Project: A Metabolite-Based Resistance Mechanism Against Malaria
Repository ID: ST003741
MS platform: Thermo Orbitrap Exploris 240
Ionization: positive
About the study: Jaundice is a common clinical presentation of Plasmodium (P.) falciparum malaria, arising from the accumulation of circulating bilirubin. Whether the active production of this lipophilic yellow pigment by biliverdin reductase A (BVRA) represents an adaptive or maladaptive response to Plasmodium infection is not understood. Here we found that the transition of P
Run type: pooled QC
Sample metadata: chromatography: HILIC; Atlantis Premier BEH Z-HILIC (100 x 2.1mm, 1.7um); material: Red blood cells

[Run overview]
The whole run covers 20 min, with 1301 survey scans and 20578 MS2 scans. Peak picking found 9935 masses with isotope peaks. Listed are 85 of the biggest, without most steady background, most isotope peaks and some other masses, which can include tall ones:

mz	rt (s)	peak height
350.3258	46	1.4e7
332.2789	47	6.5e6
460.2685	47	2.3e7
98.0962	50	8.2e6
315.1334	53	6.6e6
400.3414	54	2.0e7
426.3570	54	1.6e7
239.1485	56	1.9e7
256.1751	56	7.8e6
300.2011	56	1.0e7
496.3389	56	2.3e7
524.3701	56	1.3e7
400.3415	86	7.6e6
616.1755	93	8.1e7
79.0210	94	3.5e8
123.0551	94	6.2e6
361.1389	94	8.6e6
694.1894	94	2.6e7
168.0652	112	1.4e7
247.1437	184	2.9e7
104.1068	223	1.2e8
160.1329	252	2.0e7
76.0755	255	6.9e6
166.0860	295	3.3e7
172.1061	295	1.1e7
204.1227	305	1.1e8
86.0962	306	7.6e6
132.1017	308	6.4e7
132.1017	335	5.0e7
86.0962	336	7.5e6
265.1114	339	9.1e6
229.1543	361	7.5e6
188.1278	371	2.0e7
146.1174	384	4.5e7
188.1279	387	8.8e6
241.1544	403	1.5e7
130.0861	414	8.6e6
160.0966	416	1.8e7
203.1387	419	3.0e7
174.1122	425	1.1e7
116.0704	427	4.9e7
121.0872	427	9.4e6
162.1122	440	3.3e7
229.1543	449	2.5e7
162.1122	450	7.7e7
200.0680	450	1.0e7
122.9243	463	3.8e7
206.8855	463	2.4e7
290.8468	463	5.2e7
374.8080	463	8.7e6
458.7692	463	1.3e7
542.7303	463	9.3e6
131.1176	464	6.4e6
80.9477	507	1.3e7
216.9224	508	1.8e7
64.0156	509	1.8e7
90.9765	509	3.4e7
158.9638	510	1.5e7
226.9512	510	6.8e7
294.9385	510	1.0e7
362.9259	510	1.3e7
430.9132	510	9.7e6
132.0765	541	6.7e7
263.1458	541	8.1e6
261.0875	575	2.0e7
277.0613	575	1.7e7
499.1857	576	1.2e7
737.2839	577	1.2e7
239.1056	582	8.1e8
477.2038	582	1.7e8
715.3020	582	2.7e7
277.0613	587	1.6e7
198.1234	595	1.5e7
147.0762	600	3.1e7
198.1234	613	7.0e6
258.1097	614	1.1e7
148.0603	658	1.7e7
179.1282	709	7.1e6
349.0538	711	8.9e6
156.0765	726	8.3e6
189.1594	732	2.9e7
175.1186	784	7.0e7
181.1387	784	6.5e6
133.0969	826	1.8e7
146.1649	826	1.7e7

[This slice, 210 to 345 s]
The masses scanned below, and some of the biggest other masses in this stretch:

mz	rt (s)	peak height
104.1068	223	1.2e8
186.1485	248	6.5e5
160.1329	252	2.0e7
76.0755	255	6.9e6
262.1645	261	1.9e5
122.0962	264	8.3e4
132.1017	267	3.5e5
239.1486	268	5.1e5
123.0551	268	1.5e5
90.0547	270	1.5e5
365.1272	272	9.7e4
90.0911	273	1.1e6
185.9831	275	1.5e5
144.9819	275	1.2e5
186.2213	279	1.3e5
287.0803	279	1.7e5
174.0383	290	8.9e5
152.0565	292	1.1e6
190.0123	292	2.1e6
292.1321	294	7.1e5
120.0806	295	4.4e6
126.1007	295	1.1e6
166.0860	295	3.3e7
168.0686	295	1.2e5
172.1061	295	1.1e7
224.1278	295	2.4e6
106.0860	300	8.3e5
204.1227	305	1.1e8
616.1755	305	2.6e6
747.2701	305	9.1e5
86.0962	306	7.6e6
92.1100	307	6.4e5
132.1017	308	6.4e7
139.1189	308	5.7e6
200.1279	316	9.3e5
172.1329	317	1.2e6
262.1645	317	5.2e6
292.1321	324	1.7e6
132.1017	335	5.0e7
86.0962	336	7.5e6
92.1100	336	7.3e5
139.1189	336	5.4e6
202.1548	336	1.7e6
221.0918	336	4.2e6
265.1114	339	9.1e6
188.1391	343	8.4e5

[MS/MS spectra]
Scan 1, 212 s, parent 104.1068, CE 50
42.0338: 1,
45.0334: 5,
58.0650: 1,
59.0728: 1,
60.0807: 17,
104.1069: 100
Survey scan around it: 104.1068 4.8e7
[M]+ of C5H14NO: Choline, C[N+](C)(C)CCO.
Structure candidates for C5H14NO [M]+, most likely first:
  Choline, C[N+](C)(C)CCO: 0.94
  not listed: 0.06
Peaks:
  104.1069 = C5H14NO+ (precursor)
  60.0807 = C3H10N+ protonated trimethylamine
  58.0650 = C3H8N+ dimethyliminium
  45.0334 = C2H5O+
  42.0338 = C2H4N+

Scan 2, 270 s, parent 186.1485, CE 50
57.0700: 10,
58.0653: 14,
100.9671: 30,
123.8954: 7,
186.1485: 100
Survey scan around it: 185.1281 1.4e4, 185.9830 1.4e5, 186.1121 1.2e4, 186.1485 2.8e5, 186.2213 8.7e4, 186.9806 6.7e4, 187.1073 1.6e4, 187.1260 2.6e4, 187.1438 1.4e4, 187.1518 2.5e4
Likely formula C10H19NO2 ([M+H]+, ion C10H20NO2+).

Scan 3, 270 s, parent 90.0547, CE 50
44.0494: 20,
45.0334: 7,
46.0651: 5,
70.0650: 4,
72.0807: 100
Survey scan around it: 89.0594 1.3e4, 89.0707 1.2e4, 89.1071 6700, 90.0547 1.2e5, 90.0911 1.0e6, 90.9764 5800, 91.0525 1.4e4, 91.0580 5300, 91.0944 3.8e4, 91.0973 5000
Likely formula C3H7NO2 ([M+H]+, ion C3H8NO2+). The spectrum may be mixed.

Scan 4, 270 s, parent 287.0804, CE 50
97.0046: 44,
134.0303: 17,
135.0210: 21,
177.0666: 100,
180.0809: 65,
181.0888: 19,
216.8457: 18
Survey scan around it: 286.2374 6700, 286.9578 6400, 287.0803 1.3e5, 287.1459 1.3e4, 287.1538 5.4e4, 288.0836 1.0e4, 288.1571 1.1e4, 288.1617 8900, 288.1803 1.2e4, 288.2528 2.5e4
Tentatively CCC1(COP(C)(=O)OC)COP(C)(=O)OC1 (C9H20O6P2, [M+H]+). A better scan would help confirm this.
Structure candidates for C9H20O6P2 [M+H]+, most likely first:
  CCC1(COP(C)(=O)OC)COP(C)(=O)OC1: 0.56
  not listed: 0.44
Peaks:
  177.0666 = C7H14O3P+
  135.0210 = C4H8O3P+
  97.0046 = CH6O3P+

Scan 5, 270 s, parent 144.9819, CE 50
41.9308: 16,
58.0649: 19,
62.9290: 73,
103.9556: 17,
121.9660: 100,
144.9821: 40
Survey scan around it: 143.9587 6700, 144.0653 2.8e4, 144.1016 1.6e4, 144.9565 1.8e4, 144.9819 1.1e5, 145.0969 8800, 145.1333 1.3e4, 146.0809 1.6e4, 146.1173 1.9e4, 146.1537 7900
Likely inorganic or metal-containing ion.

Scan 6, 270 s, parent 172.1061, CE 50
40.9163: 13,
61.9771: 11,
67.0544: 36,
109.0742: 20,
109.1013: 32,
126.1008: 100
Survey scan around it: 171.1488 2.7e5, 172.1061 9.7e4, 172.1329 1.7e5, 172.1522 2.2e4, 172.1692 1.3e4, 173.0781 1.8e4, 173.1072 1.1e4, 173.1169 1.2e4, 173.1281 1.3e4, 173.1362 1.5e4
Precursor loses CH2O2 to 126.1008. No formula scored well. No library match. The spectrum may be mixed.

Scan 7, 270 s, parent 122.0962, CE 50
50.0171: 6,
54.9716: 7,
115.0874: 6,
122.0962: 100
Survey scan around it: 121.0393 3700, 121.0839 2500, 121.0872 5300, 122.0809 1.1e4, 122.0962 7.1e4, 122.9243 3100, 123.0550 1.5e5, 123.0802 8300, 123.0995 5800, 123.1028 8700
Tentative composition C8H12N+.

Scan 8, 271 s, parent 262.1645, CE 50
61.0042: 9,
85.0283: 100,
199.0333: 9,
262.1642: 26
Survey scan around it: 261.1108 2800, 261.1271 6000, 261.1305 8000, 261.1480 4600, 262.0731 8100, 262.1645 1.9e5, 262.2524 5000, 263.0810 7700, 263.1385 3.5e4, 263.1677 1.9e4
Tentative composition C12H24NO5+.
Peaks:
  262.1642 = C12H24NO5+ (precursor)
  85.0283 = C4H5O2+

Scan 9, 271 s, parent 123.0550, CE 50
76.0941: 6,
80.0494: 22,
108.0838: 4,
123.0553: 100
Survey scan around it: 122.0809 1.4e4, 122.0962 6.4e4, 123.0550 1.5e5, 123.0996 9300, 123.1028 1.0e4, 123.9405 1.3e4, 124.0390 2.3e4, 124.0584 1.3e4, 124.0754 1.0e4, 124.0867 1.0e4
Likely formula C6H6N2O ([M+H]+, ion C6H7N2O+).
Structure candidates for C6H6N2O [M+H]+, most likely first:
  Nicotinamide, NC(=O)c1cccnc1: 0.43
  Isonicotinamide, NC(=O)c1ccncc1: 0.10
  4H-pyrrolo[1,2-e][1,2,5]oxadiazine, C1=NOc2cccn2C1: 0.04
  not listed: 0.43
Peaks:
  123.0553 = C6H7N2O+ (precursor)
  80.0494 = C5H6N+

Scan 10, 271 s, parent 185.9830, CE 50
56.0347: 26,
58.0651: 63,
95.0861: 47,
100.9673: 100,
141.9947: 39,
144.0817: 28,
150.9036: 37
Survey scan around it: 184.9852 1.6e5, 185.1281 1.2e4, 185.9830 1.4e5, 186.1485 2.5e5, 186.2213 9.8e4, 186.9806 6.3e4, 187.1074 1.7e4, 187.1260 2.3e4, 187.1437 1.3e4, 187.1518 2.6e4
Likely inorganic or metal-containing ion. A better scan would help confirm this. The spectrum may be mixed.

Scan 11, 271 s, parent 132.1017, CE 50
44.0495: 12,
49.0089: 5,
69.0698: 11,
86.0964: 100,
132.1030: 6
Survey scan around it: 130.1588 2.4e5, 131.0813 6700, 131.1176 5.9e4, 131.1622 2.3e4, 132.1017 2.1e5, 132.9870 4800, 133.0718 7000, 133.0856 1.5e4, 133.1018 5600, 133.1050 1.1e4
Likely Leucine, CC(C)CC(N)C(=O)O or a close isomer (C6H13NO2, [M+H]+). Class: Carboxylic acids and derivatives.
Peaks:
  132.1030 = C6H14NO2+ (precursor)
  86.0964 = C5H12N+
  69.0698 = C5H9+
  44.0495 = C2H6N+

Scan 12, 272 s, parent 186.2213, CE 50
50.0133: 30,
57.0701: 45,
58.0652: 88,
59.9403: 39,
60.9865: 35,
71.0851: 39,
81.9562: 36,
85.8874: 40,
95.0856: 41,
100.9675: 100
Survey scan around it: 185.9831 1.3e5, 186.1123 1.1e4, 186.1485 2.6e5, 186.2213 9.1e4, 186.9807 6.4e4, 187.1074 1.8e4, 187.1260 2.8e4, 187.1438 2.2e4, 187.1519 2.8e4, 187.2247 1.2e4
Ion formula C12H28N+; adduct and structure open. A better scan would help confirm this. The spectrum may be mixed.

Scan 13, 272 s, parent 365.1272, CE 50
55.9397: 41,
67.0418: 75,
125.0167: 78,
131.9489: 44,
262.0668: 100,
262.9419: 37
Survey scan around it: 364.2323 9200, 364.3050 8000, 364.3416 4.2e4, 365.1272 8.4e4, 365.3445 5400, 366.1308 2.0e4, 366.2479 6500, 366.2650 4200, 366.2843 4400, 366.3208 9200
Ion formula C16H21N4O4S+; adduct and structure open. A better scan would help confirm this.

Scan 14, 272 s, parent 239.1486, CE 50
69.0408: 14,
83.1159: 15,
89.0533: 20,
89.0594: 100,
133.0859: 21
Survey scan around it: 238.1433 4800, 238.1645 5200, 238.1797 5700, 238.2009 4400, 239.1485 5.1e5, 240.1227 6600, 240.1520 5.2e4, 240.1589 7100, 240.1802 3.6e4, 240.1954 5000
Tentatively pentaethylene glycol, OCCOCCOCCOCCOCCO (C10H22O6, [M+H]+).
Structure candidates for C10H22O6 [M+H]+, most likely first:
  pentaethylene glycol, OCCOCCOCCOCCOCCO: 0.59
  not listed: 0.41
Peaks:
  133.0859 = C6H13O3+
  89.0594 = C4H9O2+

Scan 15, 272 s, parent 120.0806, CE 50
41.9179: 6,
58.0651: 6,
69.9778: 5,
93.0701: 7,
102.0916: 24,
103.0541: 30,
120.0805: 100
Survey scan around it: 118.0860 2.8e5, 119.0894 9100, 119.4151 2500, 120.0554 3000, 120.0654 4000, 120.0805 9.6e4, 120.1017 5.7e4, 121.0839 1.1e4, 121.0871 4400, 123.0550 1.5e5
Ion formula C8H10N+; adduct and structure open. May be an in-source fragment.

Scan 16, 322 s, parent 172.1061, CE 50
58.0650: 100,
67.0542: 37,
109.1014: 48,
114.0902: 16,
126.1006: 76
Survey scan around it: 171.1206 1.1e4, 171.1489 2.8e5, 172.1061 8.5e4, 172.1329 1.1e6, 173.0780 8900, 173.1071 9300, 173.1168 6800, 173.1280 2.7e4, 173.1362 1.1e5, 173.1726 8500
Precursor loses CH2O2 to 126.1006. Low-mass fragments fit 67.0542 C5H7+, 58.0650 C3H8N+. No formula scored well. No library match. The spectrum may be mixed.

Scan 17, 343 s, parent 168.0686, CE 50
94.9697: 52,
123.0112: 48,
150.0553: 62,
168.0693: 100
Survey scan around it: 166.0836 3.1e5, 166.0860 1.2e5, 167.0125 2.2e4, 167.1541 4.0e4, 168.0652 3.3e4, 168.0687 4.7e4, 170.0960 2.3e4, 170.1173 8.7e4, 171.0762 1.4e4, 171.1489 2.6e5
Ion formula C5H14NO3S+; adduct and structure open. A better scan would help confirm this.

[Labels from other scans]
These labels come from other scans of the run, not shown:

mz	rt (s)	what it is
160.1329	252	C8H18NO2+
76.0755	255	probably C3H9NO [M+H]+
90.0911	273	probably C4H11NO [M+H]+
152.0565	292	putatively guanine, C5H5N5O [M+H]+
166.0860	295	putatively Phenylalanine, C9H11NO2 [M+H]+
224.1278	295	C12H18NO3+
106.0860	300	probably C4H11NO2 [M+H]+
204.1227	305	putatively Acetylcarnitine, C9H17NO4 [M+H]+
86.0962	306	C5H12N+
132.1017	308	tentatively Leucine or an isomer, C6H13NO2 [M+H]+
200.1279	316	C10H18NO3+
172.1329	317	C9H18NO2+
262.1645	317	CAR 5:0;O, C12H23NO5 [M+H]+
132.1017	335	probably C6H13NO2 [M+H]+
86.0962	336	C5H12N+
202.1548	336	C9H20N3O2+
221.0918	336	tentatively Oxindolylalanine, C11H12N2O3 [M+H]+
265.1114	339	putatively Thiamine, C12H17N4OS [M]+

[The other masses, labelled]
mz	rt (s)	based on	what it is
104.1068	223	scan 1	Choline, C5H14NO [M]+
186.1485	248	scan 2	probably C10H19NO2 [M+H]+
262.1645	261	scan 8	tentatively C12H24NO5+
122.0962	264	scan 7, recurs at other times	tentatively C8H12N+ (perhaps background, or a peak's tail)
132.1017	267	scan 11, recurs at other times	likely Leucine or an isomer, C6H13NO2 [M+H]+ (perhaps background, or a peak's tail)
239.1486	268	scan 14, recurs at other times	tentatively pentaethylene glycol, C10H22O6 [M+H]+, usually a lab contaminant (perhaps background, or a peak's tail)
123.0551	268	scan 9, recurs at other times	probably C6H6N2O [M+H]+ (perhaps background, or a peak's tail)
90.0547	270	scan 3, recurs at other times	probably C3H7NO2 [M+H]+ (the spectrum may be mixed) (perhaps background, or a peak's tail)
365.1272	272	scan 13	probably C16H21N4O4S+
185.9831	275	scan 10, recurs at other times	probably an inorganic or metal-containing ion (perhaps background, or a peak's tail)
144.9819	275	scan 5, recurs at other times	probably an inorganic or metal-containing ion (perhaps background, or a peak's tail)
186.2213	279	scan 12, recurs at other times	probably C12H28N+ (the spectrum may be mixed) (perhaps background, or a peak's tail)
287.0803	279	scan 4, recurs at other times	tentatively CCC1(COP(C)(=O)OC)COP(C)(=O)OC1, C9H20O6P2 [M+H]+, usually a lab contaminant (perhaps background, or a peak's tail)
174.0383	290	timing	probably [M+Na]+ of the molecule that gives 152.0565 (putatively guanine)
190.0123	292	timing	probably [M+K]+ of the molecule that gives 152.0565 (putatively guanine)
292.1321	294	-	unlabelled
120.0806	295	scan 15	probably C8H10N+
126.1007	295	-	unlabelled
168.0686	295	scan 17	probably C5H14NO3S+
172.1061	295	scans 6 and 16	unlabelled
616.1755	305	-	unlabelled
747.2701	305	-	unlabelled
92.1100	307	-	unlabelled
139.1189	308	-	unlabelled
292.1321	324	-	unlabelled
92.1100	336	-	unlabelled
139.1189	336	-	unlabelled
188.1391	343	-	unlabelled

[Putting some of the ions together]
- At 292 s, 3 masses probably come from one molecule, putatively guanine (C5H5N5O): 152.0565 [M+H]+, 174.0383 [M+Na]+ and 190.0123 [M+K]+.